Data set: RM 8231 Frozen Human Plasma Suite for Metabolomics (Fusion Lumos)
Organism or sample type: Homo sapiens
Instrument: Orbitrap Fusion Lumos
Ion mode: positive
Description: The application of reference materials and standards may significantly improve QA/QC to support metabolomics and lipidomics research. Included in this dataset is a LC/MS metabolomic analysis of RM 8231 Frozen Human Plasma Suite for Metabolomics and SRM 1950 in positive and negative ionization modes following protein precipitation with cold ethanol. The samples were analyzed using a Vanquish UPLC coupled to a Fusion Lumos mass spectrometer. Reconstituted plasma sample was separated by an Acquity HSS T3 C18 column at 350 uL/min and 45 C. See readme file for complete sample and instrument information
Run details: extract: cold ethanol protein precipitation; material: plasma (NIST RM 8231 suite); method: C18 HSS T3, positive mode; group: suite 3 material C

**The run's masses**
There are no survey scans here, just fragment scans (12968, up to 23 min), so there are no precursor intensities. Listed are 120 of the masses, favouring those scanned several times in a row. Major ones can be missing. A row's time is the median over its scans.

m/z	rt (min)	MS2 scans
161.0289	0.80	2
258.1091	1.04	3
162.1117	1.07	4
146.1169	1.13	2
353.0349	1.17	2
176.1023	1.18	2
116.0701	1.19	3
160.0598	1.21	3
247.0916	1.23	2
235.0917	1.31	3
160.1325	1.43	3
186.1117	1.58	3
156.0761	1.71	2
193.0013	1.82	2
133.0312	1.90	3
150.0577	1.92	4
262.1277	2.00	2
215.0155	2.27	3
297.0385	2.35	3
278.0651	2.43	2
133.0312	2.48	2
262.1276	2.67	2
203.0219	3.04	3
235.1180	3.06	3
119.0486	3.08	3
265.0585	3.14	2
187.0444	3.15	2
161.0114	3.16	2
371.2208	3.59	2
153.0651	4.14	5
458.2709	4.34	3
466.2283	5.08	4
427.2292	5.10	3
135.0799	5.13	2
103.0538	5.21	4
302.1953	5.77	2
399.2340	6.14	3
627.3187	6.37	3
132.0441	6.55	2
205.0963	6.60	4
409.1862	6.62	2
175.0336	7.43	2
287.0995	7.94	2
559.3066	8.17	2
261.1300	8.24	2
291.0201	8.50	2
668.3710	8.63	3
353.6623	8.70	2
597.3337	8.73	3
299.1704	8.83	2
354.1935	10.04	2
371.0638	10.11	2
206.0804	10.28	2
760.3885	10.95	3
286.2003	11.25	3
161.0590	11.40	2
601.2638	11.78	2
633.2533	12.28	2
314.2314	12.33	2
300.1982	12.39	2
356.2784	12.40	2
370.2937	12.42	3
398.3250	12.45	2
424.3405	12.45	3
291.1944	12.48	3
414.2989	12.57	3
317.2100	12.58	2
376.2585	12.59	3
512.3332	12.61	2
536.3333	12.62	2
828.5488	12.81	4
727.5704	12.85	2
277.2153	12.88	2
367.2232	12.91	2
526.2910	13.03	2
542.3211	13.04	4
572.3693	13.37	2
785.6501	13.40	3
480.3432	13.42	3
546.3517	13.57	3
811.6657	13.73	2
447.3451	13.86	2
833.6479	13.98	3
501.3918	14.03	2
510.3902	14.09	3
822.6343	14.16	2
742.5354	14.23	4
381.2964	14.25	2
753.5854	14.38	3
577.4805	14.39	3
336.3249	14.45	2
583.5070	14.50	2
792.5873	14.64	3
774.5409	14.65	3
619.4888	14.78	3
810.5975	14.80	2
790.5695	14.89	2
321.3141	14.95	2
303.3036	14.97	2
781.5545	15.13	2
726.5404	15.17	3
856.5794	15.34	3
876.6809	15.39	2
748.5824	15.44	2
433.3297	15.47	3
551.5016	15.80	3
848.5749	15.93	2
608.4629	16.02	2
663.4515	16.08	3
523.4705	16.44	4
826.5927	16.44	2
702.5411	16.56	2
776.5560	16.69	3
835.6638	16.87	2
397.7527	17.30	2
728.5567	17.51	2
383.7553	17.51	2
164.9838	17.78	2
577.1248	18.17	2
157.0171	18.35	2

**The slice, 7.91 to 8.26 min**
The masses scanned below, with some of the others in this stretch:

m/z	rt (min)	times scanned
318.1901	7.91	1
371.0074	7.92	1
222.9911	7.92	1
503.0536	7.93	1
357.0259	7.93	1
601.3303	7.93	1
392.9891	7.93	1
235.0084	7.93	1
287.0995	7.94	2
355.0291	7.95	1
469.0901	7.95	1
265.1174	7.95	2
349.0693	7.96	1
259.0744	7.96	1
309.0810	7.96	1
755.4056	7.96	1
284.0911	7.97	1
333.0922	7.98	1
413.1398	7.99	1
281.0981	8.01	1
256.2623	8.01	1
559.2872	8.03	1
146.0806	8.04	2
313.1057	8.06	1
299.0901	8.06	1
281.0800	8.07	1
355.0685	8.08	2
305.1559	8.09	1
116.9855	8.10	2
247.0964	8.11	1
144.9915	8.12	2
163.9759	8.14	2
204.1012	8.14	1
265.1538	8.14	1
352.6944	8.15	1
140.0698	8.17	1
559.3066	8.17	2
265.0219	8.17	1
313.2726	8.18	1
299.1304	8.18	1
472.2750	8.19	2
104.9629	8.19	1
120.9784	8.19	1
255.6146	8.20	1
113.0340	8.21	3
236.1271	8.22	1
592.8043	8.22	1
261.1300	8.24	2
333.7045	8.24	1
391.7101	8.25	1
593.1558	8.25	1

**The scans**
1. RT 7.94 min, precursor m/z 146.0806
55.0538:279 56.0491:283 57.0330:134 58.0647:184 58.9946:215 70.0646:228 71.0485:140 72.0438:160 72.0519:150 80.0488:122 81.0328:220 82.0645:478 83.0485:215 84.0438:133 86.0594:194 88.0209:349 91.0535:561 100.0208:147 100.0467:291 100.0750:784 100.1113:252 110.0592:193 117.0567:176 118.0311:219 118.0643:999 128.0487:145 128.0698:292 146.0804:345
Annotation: Ion formula probably C6H12NO3+. Estimated probability 0.51.
Annotated peaks: 55.0538 = C4H7+; 56.0491 = C3H6N+; 57.0330 = C3H5O+; 58.0647 = C3H8N+; 70.0646 = C4H8N+; 71.0485 = C4H7O+; 72.0438 = C3H6NO+; 80.0488 = C5H6N+; 81.0328 = C5H5O+; 82.0645 = C5H8N+; 83.0485 = C5H7O+; 84.0438 = C4H6NO+; 86.0594 = C4H8NO+; 100.0750 = C5H10NO+; 110.0592 = C6H8NO+; 128.0698 = C6H10NO2+; 146.0804 = C6H12NO3+ precursor

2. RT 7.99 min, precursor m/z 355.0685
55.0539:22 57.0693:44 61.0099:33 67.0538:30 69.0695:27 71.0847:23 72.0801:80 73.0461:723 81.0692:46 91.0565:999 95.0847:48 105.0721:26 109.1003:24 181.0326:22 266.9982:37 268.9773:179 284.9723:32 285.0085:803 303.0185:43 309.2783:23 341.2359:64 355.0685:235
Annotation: Likely siloxane background ion. Estimated probability 0.95.

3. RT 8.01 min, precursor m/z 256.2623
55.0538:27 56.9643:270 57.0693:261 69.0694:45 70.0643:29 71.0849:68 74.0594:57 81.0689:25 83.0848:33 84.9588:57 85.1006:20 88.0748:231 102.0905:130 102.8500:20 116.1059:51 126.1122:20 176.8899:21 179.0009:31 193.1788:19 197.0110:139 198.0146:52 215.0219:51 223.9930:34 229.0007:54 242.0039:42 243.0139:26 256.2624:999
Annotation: Composition C16H34NO+; not identified further. Estimated probability 0.99.
Annotated peaks: 55.0538 = C4H7+; 57.0693 = C4H9+; 69.0694 = C5H9+; 70.0643 = C4H8N+; 71.0849 = C5H11+; 74.0594 = C3H8NO+; 81.0689 = C6H9+; 83.0848 = C6H11+; 85.1006 = C6H13+; 88.0748 = C4H10NO+; 102.0905 = C5H12NO+; 116.1059 = C6H14NO+; 256.2624 = C16H34NO+ precursor

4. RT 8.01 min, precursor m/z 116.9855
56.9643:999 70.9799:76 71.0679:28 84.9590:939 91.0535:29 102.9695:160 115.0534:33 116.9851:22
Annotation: Likely inorganic or metal-containing ion. Estimated probability 0.80.

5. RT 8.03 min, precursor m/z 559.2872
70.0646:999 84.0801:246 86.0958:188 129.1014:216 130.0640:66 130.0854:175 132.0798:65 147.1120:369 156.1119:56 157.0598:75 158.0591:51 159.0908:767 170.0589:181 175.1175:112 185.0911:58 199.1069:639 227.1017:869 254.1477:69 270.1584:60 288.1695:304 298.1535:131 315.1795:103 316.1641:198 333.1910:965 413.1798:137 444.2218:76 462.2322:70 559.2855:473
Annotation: Likely formula C27H38N6O7 ([M+H]+, ion C27H39N6O7+). Estimated probability 1.00.
Candidates for C27H38N6O7 [M+H]+, with the chance of each: NCCCCC(NC(=O)C(Cc1c[nH]c2ccccc12)NC(=O)C(CCC(=O)O)NC(=O)C1CCCN1)C(=O)O (in silico) (0.15); none of these (0.85)
Annotated peaks: 70.0646 = C4H8N+; 84.0801 = C5H10N+; 86.0958 = C5H12N+; 129.1014 = C6H13N2O+; 130.0640 = C9H8N+; 130.0854 = C6H12NO2+; 132.0798 = C9H10N+; 147.1120 = C6H15N2O2+; 156.1119 = C7H14N3O+; 157.0598 = C6H9N2O3+; 158.0591 = C10H8NO+; 159.0908 = C10H11N2+; 170.0589 = C11H8NO+; 175.1175 = C6H15N4O2+; 185.0911 = C8H13N2O3+; 199.1069 = C9H15N2O3+; 254.1477 = C12H20N3O3+; 270.1584 = C16H20N3O+; 288.1695 = C16H22N3O2+; 298.1535 = C17H20N3O2+; 315.1795 = C17H23N4O2+; 316.1641 = C17H22N3O3+; 333.1910 = C19H27NO4+•; 413.1798 = C21H25N4O5+; 444.2218 = C22H30N5O5+; 462.2322 = C22H32N5O6+; 559.2855 = C27H39N6O7+ precursor

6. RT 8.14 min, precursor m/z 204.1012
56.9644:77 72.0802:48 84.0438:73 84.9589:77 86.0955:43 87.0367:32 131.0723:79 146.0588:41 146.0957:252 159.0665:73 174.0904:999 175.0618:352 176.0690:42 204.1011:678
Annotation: Composition C12H14NO2+; not identified further. Estimated probability 0.99.
Annotated peaks: 72.0802 = C4H10N+; 84.0438 = C4H6NO+; 146.0588 = C9H8NO+; 146.0957 = C10H12N+; 174.0904 = C11H12NO+; 175.0618 = C10H9NO2+•; 176.0690 = C10H10NO2+; 204.1011 = C12H14NO2+ precursor

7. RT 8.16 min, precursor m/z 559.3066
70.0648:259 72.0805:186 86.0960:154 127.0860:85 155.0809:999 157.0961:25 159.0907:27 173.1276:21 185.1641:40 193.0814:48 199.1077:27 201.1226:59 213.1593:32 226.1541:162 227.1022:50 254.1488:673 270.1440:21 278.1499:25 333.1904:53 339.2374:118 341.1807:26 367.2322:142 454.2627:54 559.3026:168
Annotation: Likely formula C24H42N6O9 ([M+H]+, ion C24H43N6O9+). Estimated probability 0.95.
Candidates for C24H42N6O9 [M+H]+, with the chance of each: CC(C)CC(NC(=O)C(NC(=O)CNC(=O)C1CCCN1)C(C)C)C(=O)NC(CO)C(=O)NC(CO)C(=O)O (0.23); CCC(C)C(NC(=O)C(NC(=O)CNC(=O)C1CCCN1)C(C)C)C(=O)NC(CO)C(=O)NC(CO)C(=O)O (in silico) (0.04); none of these (0.73)
Annotated peaks: 70.0648 = C4H8N+; 72.0805 = C4H10N+; 86.0960 = C5H12N+; 127.0860 = C6H11N2O+; 155.0809 = C7H11N2O2+; 201.1226 = C9H17N2O3+; 226.1541 = C11H20N3O2+; 227.1022 = C11H11N6+; 254.1488 = C12H20N3O3+; 333.1904 = C17H25N4O3+; 339.2374 = C17H31N4O3+; 367.2322 = C18H31N4O4+; 454.2627 = C21H36N5O6+; 559.3026 = C24H43N6O9+ precursor

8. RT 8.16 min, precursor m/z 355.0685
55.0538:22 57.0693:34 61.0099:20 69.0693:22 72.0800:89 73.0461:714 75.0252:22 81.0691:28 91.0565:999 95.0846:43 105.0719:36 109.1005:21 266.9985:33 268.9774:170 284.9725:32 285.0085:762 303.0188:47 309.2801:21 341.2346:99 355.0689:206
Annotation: Likely siloxane background ion. Estimated probability 0.95.

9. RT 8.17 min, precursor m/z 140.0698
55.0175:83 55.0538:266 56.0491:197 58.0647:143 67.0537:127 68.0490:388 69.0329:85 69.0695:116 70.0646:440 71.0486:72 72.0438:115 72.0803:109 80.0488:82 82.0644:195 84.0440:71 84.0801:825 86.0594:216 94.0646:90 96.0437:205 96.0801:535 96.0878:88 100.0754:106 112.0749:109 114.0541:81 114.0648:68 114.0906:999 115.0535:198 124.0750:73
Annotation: Composition C7H10NO2+; not identified further. Estimated probability 1.00.
Annotated peaks: 55.0175 = C3H3O+; 55.0538 = C4H7+; 56.0491 = C3H6N+; 58.0647 = C3H8N+; 67.0537 = C5H7+; 68.0490 = C4H6N+; 69.0329 = C4H5O+; 69.0695 = C5H9+; 70.0646 = C4H8N+; 71.0486 = C4H7O+; 72.0438 = C3H6NO+; 80.0488 = C5H6N+; 82.0644 = C5H8N+; 84.0440 = C4H6NO+; 84.0801 = C5H10N+; 86.0594 = C4H8NO+; 94.0646 = C6H8N+; 96.0437 = C5H6NO+; 96.0801 = C6H10N+; 112.0749 = C6H10NO+; 114.0541 = C5H8NO2+

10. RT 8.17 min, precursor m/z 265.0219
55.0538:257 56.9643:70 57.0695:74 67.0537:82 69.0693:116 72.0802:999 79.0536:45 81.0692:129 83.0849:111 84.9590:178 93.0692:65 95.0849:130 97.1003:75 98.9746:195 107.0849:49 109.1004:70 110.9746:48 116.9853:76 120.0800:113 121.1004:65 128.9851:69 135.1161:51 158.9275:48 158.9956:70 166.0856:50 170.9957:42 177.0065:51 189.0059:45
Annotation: Likely calcium adduct ion: CaC7H13O8+. This scan alone may not settle the call. Estimated probability 0.82.

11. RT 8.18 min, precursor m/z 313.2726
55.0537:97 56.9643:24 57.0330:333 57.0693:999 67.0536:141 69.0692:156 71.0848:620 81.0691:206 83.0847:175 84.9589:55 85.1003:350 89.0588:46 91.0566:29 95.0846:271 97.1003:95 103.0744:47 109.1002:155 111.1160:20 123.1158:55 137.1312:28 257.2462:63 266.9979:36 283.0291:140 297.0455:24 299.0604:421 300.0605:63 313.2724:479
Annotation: A weak lead: MG 16:0, C19H38O4, [M+H-H2O]+. Estimated probability 0.63.
Annotated peaks: 55.0537 = C4H7+; 57.0330 = C3H5O+; 57.0693 = C4H9+; 67.0536 = C5H7+; 69.0692 = C5H9+; 71.0848 = C5H11+; 81.0691 = C6H9+; 83.0847 = C6H11+; 85.1003 = C6H13+; 95.0846 = C7H11+; 97.1003 = C7H13+; 103.0744 = C5H11O2+; 109.1002 = C8H13+; 123.1158 = C9H15+; 257.2462 = C16H33O2+; 313.2724 = C19H37O3+ precursor

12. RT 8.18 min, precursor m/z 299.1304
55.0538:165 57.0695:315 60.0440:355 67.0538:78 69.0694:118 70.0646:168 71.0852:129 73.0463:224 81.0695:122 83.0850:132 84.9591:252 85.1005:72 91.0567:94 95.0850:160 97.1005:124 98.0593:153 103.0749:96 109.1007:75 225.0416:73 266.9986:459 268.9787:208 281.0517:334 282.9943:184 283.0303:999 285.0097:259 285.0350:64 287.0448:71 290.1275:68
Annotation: Fragments with one fitting formula: 109.1007 C8H13+, 103.0749 C5H11O2+, 98.0593 C5H8NO+, 97.1005 C7H13+, 95.0850 C7H11+, 85.1005 C6H13+, 83.0850 C6H11+, 81.0695 C6H9+, 71.0852 C5H11+, 70.0646 C4H8N+, 69.0694 C5H9+, 67.0538 C5H7+, 60.0440 C2H6NO+, 57.0695 C4H9+, 55.0538 C4H7+. Often a marker: 70.0646 (proline immonium); isomers are possible. No confident formula. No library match.

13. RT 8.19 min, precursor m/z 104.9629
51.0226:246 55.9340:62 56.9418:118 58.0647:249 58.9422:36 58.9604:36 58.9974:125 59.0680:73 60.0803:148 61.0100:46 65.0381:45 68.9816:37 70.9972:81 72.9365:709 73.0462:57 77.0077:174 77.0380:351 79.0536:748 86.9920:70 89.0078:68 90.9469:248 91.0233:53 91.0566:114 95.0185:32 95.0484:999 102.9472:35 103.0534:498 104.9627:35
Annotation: Mass differences fit CH4O to 72.9365. No confident formula. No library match.

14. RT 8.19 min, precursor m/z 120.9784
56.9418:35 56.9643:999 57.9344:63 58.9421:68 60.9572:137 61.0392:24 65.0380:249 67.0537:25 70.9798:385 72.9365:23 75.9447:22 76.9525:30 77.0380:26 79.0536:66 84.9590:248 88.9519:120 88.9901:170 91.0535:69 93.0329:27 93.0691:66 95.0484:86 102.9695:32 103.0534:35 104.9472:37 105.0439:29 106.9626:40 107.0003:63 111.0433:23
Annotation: Mass differences fit CH4O to 88.9519, C2H4O2 to 60.9572. No confident formula. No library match.

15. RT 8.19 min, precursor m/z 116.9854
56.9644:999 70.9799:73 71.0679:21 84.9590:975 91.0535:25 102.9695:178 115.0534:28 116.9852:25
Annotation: Likely inorganic or metal-containing ion. Estimated probability 0.80.

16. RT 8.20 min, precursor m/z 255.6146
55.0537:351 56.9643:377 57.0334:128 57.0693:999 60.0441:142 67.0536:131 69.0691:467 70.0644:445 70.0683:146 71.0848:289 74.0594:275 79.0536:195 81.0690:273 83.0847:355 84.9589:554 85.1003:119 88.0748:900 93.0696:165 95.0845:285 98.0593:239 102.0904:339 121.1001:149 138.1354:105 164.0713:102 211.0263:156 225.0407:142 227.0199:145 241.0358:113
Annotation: Fragments with one fitting formula: 55.0537 C4H7+. No confident formula. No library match.

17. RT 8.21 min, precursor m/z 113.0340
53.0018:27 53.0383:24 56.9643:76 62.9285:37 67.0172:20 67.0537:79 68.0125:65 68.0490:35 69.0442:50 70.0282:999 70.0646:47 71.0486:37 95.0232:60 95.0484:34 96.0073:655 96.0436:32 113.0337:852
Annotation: Tentatively Uracil, O=c1cc[nH]c(=O)[nH]1 (C4H4N2O2, [M+H]+). Estimated probability 0.61.
Candidates for C4H4N2O2 [M+H]+, with the chance of each: Uracil, O=c1cc[nH]c(=O)[nH]1 (0.61); none of these (0.39)
Annotated peaks: 68.0125 = C3H2NO+; 69.0442 = C3H5N2+; 70.0282 = C3H4NO+; 95.0232 = C4H3N2O+; 96.0073 = C4H2NO2+; 113.0337 = C4H5N2O2+ precursor

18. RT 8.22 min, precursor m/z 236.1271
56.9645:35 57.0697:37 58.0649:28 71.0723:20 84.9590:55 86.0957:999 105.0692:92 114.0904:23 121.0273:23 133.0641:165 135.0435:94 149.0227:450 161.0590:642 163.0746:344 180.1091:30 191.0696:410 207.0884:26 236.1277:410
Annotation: Likely formula C13H17NO3 ([M+H]+, ion C13H18NO3+). Estimated probability 0.99.
Candidates for C13H17NO3 [M+H]+, with the chance of each: Dibutylone, CCC(C(=O)c1ccc2c(c1)OCO2)N(C)C (0.49); Eutylone, CCNC(CC)C(=O)c1ccc2c(c1)OCO2 (0.12); none of these (0.39)
Annotated peaks: 86.0957 = C5H12N+; 105.0692 = C8H9+; 133.0641 = C9H9O+; 135.0435 = C8H7O2+; 149.0227 = C8H5O3+; 161.0590 = C10H9O2+; 163.0746 = C10H11O2+; 191.0696 = C11H11O3+; 236.1277 = C13H18NO3+ precursor

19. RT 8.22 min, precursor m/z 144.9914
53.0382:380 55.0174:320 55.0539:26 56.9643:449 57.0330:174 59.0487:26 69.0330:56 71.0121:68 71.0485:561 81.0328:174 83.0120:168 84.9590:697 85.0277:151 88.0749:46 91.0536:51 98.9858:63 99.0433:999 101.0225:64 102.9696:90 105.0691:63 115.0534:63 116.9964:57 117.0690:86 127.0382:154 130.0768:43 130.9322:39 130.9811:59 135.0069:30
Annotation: Fragments with one fitting formula: 83.0120 C4H3O2+, 71.0121 C3H3O2+. No confident formula. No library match.

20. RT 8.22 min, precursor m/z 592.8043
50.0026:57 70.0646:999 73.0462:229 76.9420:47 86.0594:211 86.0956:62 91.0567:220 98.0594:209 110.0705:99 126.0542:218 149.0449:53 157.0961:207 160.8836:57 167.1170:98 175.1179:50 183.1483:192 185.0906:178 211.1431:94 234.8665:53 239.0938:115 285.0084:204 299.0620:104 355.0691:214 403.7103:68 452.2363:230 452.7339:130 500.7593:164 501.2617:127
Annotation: Fragments with one fitting formula: 167.1170 C9H15N2O+, 157.0961 C7H13N2O2+, 149.0449 C6H5N4O+, 126.0542 C6H8NO2+, 110.0705 C5H8N3+, 98.0594 C5H8NO+, 86.0956 C5H12N+, 86.0594 C4H8NO+, 70.0646 C4H8N+. Often a marker: 70.0646 (proline immonium); isomers are possible. No confident formula. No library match.

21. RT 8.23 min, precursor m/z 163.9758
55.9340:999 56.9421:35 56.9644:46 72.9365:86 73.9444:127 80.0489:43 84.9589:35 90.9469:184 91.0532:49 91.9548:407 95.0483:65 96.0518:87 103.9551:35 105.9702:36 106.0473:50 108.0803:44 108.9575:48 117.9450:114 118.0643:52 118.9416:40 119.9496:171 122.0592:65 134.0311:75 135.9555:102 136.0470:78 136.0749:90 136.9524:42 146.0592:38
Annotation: Likely iron adduct ion: FeC3H8O4+. Estimated probability 0.97.

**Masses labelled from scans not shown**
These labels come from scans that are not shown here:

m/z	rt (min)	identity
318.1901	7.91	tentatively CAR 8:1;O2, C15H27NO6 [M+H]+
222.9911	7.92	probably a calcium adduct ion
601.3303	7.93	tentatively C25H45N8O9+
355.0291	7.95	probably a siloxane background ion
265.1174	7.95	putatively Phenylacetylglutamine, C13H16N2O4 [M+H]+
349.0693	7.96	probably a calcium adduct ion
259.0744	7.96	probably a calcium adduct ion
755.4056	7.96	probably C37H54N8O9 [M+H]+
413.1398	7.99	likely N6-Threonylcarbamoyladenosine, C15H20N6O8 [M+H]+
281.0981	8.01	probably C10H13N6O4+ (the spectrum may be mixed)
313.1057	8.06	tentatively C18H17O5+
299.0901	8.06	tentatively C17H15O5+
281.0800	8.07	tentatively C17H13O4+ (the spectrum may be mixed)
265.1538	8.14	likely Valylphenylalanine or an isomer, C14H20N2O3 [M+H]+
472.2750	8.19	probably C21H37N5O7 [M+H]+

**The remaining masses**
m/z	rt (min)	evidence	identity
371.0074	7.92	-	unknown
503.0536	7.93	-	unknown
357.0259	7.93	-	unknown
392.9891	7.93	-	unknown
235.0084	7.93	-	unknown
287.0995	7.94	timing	probably [M+Na]+ of the molecule that gives 265.1174 (putatively Phenylacetylglutamine)
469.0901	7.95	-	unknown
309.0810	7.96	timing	probably [M+2Na-H]+ of the molecule that gives 265.1174 (putatively Phenylacetylglutamine)
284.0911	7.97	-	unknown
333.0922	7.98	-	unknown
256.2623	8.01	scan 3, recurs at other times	C16H34NO+ (perhaps background, or a peak's tail)
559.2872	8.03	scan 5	probably C27H38N6O7 [M+H]+
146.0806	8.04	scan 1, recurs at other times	tentatively C6H12NO3+ (perhaps background, or a peak's tail)
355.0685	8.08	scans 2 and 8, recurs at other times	probably a siloxane background ion (perhaps background, or a peak's tail)
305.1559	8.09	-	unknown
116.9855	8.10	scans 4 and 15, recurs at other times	probably an inorganic or metal-containing ion (perhaps background, or a peak's tail)
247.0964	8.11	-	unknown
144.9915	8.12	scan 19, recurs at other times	unknown (perhaps background, or a peak's tail)
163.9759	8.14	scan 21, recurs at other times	probably an iron adduct ion (perhaps background, or a peak's tail)
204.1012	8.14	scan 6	C12H14NO2+
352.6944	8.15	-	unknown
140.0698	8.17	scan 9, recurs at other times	C7H10NO2+ (perhaps background, or a peak's tail)
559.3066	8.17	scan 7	probably C24H42N6O9 [M+H]+
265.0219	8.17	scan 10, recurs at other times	probably a calcium adduct ion (perhaps background, or a peak's tail)
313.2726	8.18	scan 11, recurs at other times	tentatively MG 16:0, C19H38O4 [M+H-H2O]+ (perhaps background, or a peak's tail)
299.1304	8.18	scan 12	unknown
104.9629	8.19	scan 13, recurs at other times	unknown (perhaps background, or a peak's tail)
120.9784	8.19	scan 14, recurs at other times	unknown (perhaps background, or a peak's tail)
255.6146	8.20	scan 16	unknown
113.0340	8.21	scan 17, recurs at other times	tentatively Uracil, C4H4N2O2 [M+H]+ (perhaps background, or a peak's tail)
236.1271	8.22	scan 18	probably C13H17NO3 [M+H]+
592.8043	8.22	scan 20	unknown
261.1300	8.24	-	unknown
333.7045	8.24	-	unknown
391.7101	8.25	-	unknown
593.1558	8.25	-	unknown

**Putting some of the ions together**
- At 7.95 min, 3 masses probably come from one molecule, putatively Phenylacetylglutamine (C13H16N2O4): 265.1174 [M+H]+, 287.0995 [M+Na]+ and 309.0810 [M+2Na-H]+.